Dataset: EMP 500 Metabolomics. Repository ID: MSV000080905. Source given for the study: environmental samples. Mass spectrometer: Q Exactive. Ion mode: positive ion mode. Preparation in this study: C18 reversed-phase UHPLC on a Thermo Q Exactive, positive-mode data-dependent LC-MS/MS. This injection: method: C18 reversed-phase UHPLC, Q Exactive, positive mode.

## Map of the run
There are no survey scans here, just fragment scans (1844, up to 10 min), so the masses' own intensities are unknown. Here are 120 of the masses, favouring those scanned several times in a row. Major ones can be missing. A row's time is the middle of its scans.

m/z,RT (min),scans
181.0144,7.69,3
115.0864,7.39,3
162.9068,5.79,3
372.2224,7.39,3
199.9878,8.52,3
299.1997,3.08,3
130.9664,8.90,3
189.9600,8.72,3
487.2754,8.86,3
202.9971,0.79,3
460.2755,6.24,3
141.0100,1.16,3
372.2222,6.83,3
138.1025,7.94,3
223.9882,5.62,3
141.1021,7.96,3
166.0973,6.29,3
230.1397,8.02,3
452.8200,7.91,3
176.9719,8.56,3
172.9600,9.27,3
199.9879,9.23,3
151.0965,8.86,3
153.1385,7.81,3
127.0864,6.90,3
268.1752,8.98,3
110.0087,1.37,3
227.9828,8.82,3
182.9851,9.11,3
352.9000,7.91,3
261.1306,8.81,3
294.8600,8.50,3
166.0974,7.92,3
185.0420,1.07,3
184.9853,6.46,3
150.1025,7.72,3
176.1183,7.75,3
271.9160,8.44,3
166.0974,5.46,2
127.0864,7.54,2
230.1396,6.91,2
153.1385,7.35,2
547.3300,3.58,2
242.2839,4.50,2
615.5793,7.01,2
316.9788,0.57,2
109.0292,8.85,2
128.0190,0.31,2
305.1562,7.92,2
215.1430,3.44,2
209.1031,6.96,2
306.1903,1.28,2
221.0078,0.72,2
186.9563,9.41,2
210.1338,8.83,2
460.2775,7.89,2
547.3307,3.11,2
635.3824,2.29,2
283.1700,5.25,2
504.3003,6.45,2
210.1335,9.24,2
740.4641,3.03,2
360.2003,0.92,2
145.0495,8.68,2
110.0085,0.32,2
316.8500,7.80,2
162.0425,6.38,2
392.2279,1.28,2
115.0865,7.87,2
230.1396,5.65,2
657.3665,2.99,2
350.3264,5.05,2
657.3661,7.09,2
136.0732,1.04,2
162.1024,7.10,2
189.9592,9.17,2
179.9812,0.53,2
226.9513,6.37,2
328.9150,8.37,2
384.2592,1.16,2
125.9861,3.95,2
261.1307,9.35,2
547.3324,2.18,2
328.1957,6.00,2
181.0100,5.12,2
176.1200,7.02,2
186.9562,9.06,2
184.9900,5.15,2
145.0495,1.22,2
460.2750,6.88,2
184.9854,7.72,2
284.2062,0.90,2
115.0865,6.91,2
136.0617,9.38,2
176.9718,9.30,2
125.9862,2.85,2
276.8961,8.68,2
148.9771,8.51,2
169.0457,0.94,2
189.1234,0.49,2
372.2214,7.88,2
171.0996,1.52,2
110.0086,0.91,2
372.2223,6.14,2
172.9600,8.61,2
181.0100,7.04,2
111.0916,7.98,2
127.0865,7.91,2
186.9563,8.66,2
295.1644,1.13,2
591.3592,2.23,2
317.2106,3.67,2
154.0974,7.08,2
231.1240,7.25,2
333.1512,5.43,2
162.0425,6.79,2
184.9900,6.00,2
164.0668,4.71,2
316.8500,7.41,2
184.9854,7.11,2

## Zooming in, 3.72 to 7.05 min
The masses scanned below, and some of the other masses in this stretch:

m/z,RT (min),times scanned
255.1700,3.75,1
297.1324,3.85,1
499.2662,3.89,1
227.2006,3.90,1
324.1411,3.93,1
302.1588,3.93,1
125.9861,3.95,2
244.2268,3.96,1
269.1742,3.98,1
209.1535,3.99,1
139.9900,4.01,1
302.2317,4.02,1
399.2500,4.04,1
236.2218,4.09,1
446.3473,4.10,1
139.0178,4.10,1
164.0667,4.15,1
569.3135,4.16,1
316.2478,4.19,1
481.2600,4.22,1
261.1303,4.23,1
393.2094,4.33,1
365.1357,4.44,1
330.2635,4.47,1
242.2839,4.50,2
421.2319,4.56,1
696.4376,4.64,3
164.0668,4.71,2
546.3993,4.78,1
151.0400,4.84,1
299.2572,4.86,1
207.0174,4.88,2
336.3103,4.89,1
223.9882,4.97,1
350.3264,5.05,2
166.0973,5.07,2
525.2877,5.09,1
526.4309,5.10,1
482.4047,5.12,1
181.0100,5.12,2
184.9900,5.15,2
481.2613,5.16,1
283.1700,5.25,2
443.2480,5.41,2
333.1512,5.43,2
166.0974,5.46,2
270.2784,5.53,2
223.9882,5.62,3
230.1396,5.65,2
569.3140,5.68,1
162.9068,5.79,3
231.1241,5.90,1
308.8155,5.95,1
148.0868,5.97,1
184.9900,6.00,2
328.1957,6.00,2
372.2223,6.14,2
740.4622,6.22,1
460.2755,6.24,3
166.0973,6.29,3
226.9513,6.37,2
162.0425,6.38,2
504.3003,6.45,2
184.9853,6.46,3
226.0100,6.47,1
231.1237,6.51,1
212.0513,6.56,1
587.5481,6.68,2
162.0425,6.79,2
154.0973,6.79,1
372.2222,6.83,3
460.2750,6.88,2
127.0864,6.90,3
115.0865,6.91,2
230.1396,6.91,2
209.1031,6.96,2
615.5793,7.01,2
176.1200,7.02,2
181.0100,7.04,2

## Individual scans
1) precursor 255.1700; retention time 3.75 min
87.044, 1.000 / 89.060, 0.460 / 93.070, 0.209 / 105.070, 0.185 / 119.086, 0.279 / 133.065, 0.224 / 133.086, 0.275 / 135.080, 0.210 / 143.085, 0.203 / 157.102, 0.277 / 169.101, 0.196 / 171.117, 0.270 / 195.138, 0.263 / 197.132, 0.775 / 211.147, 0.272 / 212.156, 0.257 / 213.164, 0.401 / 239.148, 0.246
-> By mass alone: 135.080 C9H11O+, 119.086 C9H11+, 105.070 C8H9+, 93.070 C7H9+, 89.060 C4H9O2+, 87.044 C4H7O2+. Possible markers: 89.060 (polyethylene glycol unit). Formula: undetermined. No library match.

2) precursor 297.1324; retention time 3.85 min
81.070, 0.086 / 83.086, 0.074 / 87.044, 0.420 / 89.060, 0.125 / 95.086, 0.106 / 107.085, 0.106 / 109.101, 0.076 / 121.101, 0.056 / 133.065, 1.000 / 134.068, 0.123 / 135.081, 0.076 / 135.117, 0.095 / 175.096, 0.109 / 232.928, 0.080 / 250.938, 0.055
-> Ion C15H21O6+, likely [M+H]+ of C15H20O6; structure open. This scan alone may not settle the call.
Annotated peaks: 81.070 C6H9+; 83.086 C6H11+; 87.044 C4H7O2+; 89.060 C4H9O2+; 95.086 C7H11+; 107.085 C8H11+ loss of C7H10O6; 109.101 C8H13+ loss of C7H8O6; 121.101 C9H13+ loss of C6H8O6; 133.065 C9H9O+ loss of C6H12O5; 135.081 C9H11O+ loss of C6H10O5; 135.117 C10H15+ loss of C5H6O6; 175.096 C8H15O4+ loss of C7H6O2

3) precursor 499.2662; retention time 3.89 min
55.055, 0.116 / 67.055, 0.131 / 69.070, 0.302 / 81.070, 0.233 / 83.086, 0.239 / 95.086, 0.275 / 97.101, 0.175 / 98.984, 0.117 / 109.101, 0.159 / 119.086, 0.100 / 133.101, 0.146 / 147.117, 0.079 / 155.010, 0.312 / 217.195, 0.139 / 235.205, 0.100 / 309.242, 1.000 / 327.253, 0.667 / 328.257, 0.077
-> Tentatively the lipid LPG 16:1;O (C22H43O10P, [M+H]+).
Annotated peaks: 55.055 C4H7+; 67.055 C5H7+; 69.070 C5H9+; 81.070 C6H9+; 83.086 C6H11+; 95.086 C7H11+; 97.101 C7H13+; 98.984 H4O4P+; 109.101 C8H13+; 119.086 C9H11+; 147.117 C11H15+; 155.010 C3H8O5P+; 217.195 C16H25+; 235.205 C16H27O+; 309.242 C19H33O3+; 327.253 C19H35O4+ loss of C3H9O6P

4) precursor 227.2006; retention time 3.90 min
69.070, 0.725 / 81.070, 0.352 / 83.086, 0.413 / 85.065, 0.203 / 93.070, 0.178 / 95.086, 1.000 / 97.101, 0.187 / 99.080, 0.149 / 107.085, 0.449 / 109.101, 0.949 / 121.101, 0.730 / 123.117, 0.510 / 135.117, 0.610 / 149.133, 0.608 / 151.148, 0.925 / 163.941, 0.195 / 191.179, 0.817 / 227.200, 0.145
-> Ion C14H27O2+, likely [M+H]+ of C14H26O2; structure open.
Annotated peaks: 69.070 C5H9+ loss of C9H18O2; 81.070 C6H9+ loss of C8H18O2; 83.086 C6H11+ loss of C8H16O2; 85.065 C5H9O+ loss of C9H18O; 93.070 C7H9+; 95.086 C7H11+ loss of C7H16O2; 97.101 C7H13+ loss of C7H14O2; 99.080 C6H11O+ loss of C8H16O; 107.085 C8H11+; 109.101 C8H13+ loss of C6H14O2; 121.101 C9H13+; 123.117 C9H15+ loss of C5H12O2; 149.133 C11H17+; 151.148 C11H19+ loss of C3H8O2; 191.179 C14H23+ loss of 2 H2O; 227.200 C14H27O2+ (precursor)

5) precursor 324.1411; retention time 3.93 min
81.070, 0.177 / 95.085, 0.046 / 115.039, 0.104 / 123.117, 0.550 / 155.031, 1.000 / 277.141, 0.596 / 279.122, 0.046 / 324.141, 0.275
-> Ion C14H23NNaO6+, likely [M+Na]+ of C14H23NO6; structure open.
Annotated peaks: 81.070 C6H9+; 95.085 C7H11+; 115.039 C5H7O3+; 123.117 C9H15+; 155.031 C5H8NaO4+ loss of C9H15NO2; 324.141 C14H23NNaO6+ (precursor)

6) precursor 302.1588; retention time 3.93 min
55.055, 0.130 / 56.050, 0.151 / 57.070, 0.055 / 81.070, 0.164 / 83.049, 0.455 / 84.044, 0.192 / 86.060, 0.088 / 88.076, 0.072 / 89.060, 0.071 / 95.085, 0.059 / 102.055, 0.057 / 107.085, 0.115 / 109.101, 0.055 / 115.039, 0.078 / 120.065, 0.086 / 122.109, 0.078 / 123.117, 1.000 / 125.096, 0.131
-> Elutes with scan 5, and the two masses fit one molecule, C14H23NO6, as [M+Na]+ there and [M+H]+ here. So this ion is probably C14H24NO6+.
Annotated peaks: 55.055 C4H7+; 56.050 C3H6N+; 57.070 C4H9+; 81.070 C6H9+; 83.049 C5H7O+; 84.044 C4H6NO+; 86.060 C4H8NO+; 88.076 C4H10NO+; 89.060 C4H9O2+; 95.085 C7H11+; 102.055 C4H8NO2+; 107.085 C8H11+ loss of C6H13NO6; 109.101 C8H13+ loss of C6H11NO6; 115.039 C5H7O3+ loss of C9H17NO3; 120.065 C4H10NO3+ loss of C10H14O3; 123.117 C9H15+ loss of C5H9NO6; 125.096 C8H13O+ loss of C6H11NO5

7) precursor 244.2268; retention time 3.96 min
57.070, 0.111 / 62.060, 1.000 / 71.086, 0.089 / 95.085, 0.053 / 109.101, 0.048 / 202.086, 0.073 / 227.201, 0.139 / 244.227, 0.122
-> N-lauroylethanolamine, C14H29NO2, [M+H]+, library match (level 2). SMILES N(CCO)C(=O)CCCCCCCCCCC Chain isomers are possible.
Annotated peaks: 57.070 C4H9+ loss of C10H21NO2; 62.060 C2H8NO+ loss of C12H22O; 71.086 C5H11+ loss of C9H19NO2; 95.085 C7H11+; 109.101 C8H13+; 227.201 C14H27O2+ loss of NH3; 244.227 C14H30NO2+ (precursor)

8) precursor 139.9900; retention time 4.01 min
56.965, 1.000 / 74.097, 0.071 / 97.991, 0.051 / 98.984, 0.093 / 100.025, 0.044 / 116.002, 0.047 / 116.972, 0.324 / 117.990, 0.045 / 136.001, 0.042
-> Reads as inorganic or metal-containing ion. This scan alone may not settle the call.

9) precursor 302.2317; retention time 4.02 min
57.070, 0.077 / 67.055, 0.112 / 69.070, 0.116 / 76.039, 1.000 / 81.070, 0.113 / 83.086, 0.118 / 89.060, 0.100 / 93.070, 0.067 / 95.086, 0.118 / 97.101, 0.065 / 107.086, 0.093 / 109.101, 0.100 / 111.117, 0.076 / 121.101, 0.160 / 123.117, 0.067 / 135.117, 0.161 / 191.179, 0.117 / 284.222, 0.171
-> Tentatively the lipid FA 14:0;O amide of glycine (C16H31NO4, [M+H]+).
Annotated peaks: 57.070 C4H9+; 67.055 C5H7+; 69.070 C5H9+; 76.039 C2H6NO2+; 81.070 C6H9+; 83.086 C6H11+; 93.070 C7H9+; 95.086 C7H11+; 97.101 C7H13+; 107.086 C8H11+; 109.101 C8H13+ loss of C8H19NO4; 111.117 C8H15+ loss of C8H17NO4; 121.101 C9H13+; 123.117 C9H15+ loss of C7H17NO4; 135.117 C10H15+; 191.179 C14H23+; 284.222 C16H30NO3+ loss of H2O

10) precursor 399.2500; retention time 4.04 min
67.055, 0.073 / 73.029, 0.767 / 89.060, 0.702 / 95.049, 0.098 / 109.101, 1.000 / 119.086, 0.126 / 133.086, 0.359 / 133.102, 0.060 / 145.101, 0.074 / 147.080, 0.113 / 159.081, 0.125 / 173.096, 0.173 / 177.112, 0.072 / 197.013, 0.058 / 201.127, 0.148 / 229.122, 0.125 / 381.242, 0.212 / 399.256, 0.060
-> The ion is C23H36NaO4+. Another ion of the same compound would help confirm this.
Annotated peaks: 67.055 C5H7+; 73.029 C3H5O2+; 95.049 C6H7O+; 109.101 C8H13+; 119.086 C9H11+; 145.101 C11H13+; 147.080 C10H11O+; 159.081 C11H11O+; 173.096 C12H13O+; 201.127 C14H17O+ loss of C9H19NaO3; 229.122 C15H17O2+

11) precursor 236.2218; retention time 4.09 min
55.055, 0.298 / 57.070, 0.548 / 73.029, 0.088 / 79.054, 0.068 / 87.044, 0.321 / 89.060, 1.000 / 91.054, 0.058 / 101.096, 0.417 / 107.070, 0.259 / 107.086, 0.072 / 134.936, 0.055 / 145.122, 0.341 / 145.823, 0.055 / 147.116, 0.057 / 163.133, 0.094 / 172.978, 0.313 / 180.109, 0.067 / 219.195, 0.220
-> Likely 1-[2-(2-butoxyethoxy)ethoxy]butane, CCCCOCCOCCOCCCC (C12H26O3, [M+NH4]+).
Annotated peaks: 55.055 C4H7+; 57.070 C4H9+; 73.029 C3H5O2+; 79.054 C6H7+; 87.044 C4H7O2+; 101.096 C6H13O+; 107.070 C4H11O3+ loss of C8H19N; 107.086 C8H11+; 163.133 C8H19O3+ loss of C4H11N; 219.195 C12H27O3+ loss of NH3
Candidates for C12H26O3 [M+NH4]+, with the chance of each: 0.73 1-[2-(2-butoxyethoxy)ethoxy]butane, CCCCOCCOCCOCCCC; 0.27 something else

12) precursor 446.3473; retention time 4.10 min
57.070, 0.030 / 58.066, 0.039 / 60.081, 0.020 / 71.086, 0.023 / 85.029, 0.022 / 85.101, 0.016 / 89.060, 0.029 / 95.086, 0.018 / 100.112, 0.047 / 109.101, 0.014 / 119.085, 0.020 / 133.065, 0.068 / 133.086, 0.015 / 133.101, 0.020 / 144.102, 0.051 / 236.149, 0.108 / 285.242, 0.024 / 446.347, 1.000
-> LDGTS 14:0, C24H47NO6, [M+H]+; lyso-DGTS or lyso-DGTA betaine lipid by its class-specific fragments. The spectrum gives chain length, not branching or attachment site.
Annotated peaks: 57.070 C4H9+; 58.066 C3H8N+; 71.086 C5H11+; 85.029 C4H5O2+; 85.101 C6H13+; 95.086 C7H11+; 100.112 C6H14N+; 109.101 C8H13+; 119.085 C9H11+; 133.065 C9H9O+; 144.102 C7H14NO2+; 236.149 C10H22NO5+; 285.242 C17H33O3+ loss of C7H15NO3; 446.347 C24H48NO6+ (precursor)

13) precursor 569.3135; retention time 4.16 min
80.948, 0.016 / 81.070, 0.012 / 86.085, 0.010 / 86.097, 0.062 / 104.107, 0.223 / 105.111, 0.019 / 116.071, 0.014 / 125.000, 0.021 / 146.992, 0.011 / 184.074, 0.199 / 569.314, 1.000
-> By mass alone: 116.071 C5H10NO2+, 104.107 C5H14NO+, 86.097 C5H12N+, 81.070 C6H9+. Possible markers: 104.107 (choline). Tentative formulas, best first: C33H46ClN2O4+, score 0.09. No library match.

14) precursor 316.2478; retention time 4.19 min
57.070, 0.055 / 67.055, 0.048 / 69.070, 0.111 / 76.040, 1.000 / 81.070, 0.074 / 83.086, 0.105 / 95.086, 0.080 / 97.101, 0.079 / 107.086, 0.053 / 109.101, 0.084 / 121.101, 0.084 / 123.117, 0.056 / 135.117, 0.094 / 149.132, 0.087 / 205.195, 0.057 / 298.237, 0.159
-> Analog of 3-hydroxytetradecanoyl glycine (CCCCCCCCCCCC(O)CC(=O)NCC(=O)O); mass difference +14.0157, +CH2. That gives C17H33NO4 ([M+H]+). Probably one more CH2 (methylated form or homolog); the site is not known.
Annotated peaks: 57.070 C4H9+; 67.055 C5H7+; 69.070 C5H9+; 76.040 C2H6NO2+; 81.070 C6H9+; 83.086 C6H11+; 95.086 C7H11+; 97.101 C7H13+; 107.086 C8H11+; 109.101 C8H13+; 121.101 C9H13+; 123.117 C9H15+ loss of C8H19NO4; 135.117 C10H15+; 149.132 C11H17+; 205.195 C15H25+; 298.237 C17H32NO3+ loss of H2O

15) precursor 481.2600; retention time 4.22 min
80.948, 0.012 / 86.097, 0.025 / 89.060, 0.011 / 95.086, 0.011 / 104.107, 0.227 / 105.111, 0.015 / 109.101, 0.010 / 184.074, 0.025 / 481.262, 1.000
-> By mass alone: 104.107 C5H14NO+, 86.097 C5H12N+. Possible markers: 104.107 (choline). Formula: undetermined. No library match.

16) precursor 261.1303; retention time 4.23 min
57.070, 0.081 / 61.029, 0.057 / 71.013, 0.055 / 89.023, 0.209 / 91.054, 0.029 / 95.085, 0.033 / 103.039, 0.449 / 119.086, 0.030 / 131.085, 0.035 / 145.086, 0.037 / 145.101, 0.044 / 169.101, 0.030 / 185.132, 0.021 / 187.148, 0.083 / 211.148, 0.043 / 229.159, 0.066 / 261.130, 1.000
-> The ion is C10H22NaO6+. Another ion of the same compound would help confirm this.
Annotated peaks: 57.070 C4H9+; 61.029 C2H5O2+; 71.013 C3H3O2+; 89.023 C3H5O3+; 91.054 C7H7+; 95.085 C7H11+; 103.039 C4H7O3+; 119.086 C9H11+; 131.085 C10H11+; 145.086 C7H13O3+; 261.130 C10H22NaO6+ (precursor)

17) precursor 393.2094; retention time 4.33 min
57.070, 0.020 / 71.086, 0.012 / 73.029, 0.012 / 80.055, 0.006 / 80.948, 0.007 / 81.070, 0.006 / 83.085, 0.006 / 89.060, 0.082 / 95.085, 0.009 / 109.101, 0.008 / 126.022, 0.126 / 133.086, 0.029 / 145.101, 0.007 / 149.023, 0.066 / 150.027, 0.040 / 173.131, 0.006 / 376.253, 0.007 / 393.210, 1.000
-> The ion is C16H34NaO9+. Another ion of the same compound would help confirm this.
Annotated peaks: 57.070 C4H9+; 71.086 C5H11+; 73.029 C3H5O2+; 81.070 C6H9+; 83.085 C6H11+; 89.060 C4H9O2+; 95.085 C7H11+; 109.101 C8H13+; 145.101 C11H13+; 149.023 C8H5O3+; 393.210 C16H34NaO9+ (precursor)

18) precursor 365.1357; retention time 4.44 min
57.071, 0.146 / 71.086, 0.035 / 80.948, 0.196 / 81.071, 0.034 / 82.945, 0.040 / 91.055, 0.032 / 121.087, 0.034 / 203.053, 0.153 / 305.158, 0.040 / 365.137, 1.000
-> Best ion formula, uncertain: C20H22NaO5+. This scan alone may not settle the call.

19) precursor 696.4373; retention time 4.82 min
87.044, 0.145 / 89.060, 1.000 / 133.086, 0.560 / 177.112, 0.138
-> Likely HO-PEG15-OH, OCCOCCOCCOCCOCCOCCOCCOCCOCCOCCOCCOCCOCCOCCOCCO (C30H62O16, [M+NH4]+).
Annotated peaks: 87.044 C4H7O2+; 89.060 C4H9O2+; 177.112 C8H17O4+
Candidates for C30H62O16 [M+NH4]+, with the chance of each: 0.89 HO-PEG15-OH, OCCOCCOCCOCCOCCOCCOCCOCCOCCOCCOCCOCCOCCOCCOCCO; 0.11 something else

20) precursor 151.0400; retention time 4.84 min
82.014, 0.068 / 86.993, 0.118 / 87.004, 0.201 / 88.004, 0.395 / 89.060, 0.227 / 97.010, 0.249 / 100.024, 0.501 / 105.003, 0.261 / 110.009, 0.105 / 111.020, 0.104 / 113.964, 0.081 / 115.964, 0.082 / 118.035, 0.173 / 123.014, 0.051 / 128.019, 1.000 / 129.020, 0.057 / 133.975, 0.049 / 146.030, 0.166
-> Losses from the precursor: 3 H2O to 97.010. By mass alone: 89.060 C4H9O2+. Possible markers: 89.060 (polyethylene glycol unit). Formula: undetermined. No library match.

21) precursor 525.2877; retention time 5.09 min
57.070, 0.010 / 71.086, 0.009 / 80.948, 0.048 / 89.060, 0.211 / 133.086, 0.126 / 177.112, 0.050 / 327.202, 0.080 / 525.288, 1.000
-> [M+Na]+ of C22H46O12; a weak lead is undecaethylene glycol, OCCOCCOCCOCCOCCOCCOCCOCCOCCOCCOCCO or something close to it.
Annotated peaks: 57.070 C4H9+; 71.086 C5H11+; 89.060 C4H9O2+; 177.112 C8H17O4+; 327.202 C14H31O8+ loss of C8H15NaO4; 525.288 C22H46NaO12+ (precursor)
Candidates for C22H46O12 [M+Na]+, with the chance of each: 0.46 undecaethylene glycol, OCCOCCOCCOCCOCCOCCOCCOCCOCCOCCOCCO; 0.54 something else

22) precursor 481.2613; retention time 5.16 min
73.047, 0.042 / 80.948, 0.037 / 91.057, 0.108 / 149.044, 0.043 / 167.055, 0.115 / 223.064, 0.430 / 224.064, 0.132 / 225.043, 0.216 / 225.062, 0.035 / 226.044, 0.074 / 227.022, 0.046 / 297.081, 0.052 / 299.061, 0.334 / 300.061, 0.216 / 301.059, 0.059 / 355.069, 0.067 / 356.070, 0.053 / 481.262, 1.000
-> The ion is C20H42NaO11+. Another ion of the same compound would help confirm this.

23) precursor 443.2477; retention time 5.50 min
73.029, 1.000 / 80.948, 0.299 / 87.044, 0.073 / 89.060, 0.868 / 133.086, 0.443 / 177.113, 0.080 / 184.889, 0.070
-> Ion C19H39O11+, likely [M+H]+ of C19H38O11; structure open.
Annotated peaks: 73.029 C3H5O2+; 87.044 C4H7O2+; 89.060 C4H9O2+; 177.113 C8H17O4+
Candidates for C19H38O11 [M+H]+, with the chance of each: 0.17 O=COCCOCCOCCOCCOCCOCCOCCOCCOCCO (in silico); 0.05 O=C(O)CCOCCOCCOCCOCCOCCOCCOCCOCCO; 0.78 something else

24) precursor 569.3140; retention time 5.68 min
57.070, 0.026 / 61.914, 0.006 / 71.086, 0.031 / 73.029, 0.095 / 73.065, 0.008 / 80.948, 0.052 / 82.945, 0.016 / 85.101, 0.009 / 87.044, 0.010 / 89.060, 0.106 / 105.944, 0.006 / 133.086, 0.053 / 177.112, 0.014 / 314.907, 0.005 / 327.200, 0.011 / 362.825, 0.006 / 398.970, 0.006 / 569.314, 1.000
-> Tentatively dodecaethylene glycol, OCCOCCOCCOCCOCCOCCOCCOCCOCCOCCOCCOCCO (C24H50O13, [M+Na]+). Another ion of the same compound would help confirm this.
Annotated peaks: 57.070 C4H9+; 71.086 C5H11+; 73.029 C3H5O2+; 73.065 C4H9O+; 85.101 C6H13+; 87.044 C4H7O2+; 89.060 C4H9O2+; 177.112 C8H17O4+; 327.200 C14H31O8+; 569.314 C24H50NaO13+ (precursor)

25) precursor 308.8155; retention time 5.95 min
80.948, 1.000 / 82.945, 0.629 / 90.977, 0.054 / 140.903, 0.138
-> Reads as inorganic or metal-containing ion.

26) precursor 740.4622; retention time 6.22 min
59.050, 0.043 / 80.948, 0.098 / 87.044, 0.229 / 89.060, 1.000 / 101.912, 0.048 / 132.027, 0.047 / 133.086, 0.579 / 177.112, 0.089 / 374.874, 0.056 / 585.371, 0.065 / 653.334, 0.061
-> Likely HO-PEG16-OH, OCCOCCOCCOCCOCCOCCOCCOCCOCCOCCOCCOCCOCCOCCOCCOCCO (C32H66O17, [M+NH4]+).
Annotated peaks: 59.050 C3H7O+; 87.044 C4H7O2+; 89.060 C4H9O2+; 177.112 C8H17O4+
Candidates for C32H66O17 [M+NH4]+, with the chance of each: 0.82 HO-PEG16-OH, OCCOCCOCCOCCOCCOCCOCCOCCOCCOCCOCCOCCOCCOCCOCCOCCO; 0.18 something else

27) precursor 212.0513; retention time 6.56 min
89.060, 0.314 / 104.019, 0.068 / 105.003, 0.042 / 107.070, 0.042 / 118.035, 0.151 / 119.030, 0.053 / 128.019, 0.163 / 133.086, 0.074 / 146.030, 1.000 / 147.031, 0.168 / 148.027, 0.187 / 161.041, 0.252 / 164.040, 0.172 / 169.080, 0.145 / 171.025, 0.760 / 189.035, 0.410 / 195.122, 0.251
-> By mass alone: 89.060 C4H9O2+. Possible markers: 89.060 (polyethylene glycol unit). Formula: undetermined. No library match.

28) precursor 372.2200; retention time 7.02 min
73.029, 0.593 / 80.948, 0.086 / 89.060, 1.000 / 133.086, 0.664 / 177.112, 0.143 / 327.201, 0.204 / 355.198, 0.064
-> By mass alone: 89.060 C4H9O2+, 73.029 C3H5O2+. Possible markers: 89.060 (polyethylene glycol unit). Tentative formulas, best first: C19H34NO4S+, score 0.75. Top candidate: [M+H]+ of C19H33NO4S. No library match.

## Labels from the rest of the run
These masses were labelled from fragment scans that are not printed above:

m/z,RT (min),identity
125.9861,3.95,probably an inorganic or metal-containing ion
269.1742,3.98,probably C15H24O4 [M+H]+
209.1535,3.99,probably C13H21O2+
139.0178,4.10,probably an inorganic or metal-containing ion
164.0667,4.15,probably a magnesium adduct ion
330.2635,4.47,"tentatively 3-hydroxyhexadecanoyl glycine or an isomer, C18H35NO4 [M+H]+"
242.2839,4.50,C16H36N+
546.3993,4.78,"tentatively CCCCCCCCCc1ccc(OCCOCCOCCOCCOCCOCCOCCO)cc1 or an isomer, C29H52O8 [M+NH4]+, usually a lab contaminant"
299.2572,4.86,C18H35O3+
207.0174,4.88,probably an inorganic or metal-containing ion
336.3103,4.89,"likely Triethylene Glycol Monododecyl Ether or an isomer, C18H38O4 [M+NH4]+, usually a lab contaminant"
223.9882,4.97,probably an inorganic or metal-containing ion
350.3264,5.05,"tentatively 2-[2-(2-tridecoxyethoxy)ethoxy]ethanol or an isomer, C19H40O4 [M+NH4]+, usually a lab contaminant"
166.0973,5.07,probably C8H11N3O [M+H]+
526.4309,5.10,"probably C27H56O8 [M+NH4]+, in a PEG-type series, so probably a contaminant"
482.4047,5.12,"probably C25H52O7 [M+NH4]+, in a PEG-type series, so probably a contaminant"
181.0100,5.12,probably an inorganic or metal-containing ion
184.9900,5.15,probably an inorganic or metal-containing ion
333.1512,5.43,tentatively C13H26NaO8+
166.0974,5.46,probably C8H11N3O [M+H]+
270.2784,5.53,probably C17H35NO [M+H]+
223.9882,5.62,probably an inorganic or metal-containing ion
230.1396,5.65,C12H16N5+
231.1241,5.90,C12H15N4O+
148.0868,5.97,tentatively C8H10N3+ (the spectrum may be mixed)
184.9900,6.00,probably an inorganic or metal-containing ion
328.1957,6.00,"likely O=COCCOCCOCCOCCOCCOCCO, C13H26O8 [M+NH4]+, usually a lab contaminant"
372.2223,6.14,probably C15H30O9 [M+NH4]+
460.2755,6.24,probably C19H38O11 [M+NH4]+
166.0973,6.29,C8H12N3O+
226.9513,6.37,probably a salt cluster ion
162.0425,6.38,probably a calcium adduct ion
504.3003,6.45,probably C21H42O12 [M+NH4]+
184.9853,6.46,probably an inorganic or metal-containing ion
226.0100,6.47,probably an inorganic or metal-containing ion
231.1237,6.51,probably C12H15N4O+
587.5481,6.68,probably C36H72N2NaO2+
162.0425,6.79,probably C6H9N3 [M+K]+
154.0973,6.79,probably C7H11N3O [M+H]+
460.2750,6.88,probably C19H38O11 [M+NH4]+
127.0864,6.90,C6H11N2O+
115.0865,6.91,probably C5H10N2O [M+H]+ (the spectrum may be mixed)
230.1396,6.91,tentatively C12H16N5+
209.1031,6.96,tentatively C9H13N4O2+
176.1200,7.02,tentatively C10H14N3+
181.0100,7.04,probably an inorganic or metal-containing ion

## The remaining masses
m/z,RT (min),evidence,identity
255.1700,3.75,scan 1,unknown
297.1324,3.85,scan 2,probably C15H20O6 [M+H]+
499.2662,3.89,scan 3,"tentatively LPG 16:1;O, C22H43O10P [M+H]+"
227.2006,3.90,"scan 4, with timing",probably [M+H-NH3]+ of the molecule that gives 244.2268 (putatively N-lauroylethanolamine or an isomer)
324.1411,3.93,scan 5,probably C14H23NO6 [M+Na]+
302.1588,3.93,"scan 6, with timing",probably [M+H]+ of the molecule that gives 324.1411 (C14H23NO6)
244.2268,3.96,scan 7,"putatively N-lauroylethanolamine or an isomer, C14H29NO2 [M+H]+"
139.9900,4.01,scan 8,probably an inorganic or metal-containing ion
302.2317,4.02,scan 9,"tentatively FA 14:0;O amide of glycine, C16H31NO4 [M+H]+"
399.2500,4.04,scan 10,probably C23H36NaO4+
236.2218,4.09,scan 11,"likely 1-[2-(2-butoxyethoxy)ethoxy]butane, C12H26O3 [M+NH4]+, usually a lab contaminant"
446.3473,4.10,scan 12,"LDGTS 14:0, C24H47NO6 [M+H]+"
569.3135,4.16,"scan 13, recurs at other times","unknown (perhaps background, or a peak's tail)"
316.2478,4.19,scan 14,probably C17H33NO4 [M+H]+
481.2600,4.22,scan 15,unknown
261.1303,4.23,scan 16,probably C10H22NaO6+
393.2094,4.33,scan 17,probably C16H34NaO9+
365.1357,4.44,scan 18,tentatively C20H22NaO5+
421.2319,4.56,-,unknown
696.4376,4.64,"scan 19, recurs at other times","likely HO-PEG15-OH, C30H62O16 [M+NH4]+, usually a lab contaminant (perhaps background, or a peak's tail)"
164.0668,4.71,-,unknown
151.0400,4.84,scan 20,unknown
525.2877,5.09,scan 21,"tentatively undecaethylene glycol or an isomer, C22H46O12 [M+Na]+, usually a lab contaminant"
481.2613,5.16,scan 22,probably C20H42NaO11+
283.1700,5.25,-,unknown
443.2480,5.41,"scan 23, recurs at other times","probably C19H38O11 [M+H]+ (perhaps background, or a peak's tail)"
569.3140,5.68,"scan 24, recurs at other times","tentatively dodecaethylene glycol, C24H50O13 [M+Na]+, usually a lab contaminant (perhaps background, or a peak's tail)"
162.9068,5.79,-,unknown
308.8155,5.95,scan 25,probably an inorganic or metal-containing ion
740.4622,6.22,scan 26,"likely HO-PEG16-OH, C32H66O17 [M+NH4]+, usually a lab contaminant"
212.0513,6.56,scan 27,unknown
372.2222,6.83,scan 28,unknown
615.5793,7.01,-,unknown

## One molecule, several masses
- At 3.93 min, 2 masses probably come from one molecule, C14H23NO6: 324.1411 [M+Na]+ and 302.1588 [M+H]+.
- At 3.96 min, 2 masses probably come from one molecule, putatively N-lauroylethanolamine or an isomer (C14H29NO2): 244.2268 [M+H]+ and 227.2006 [M+H-NH3]+.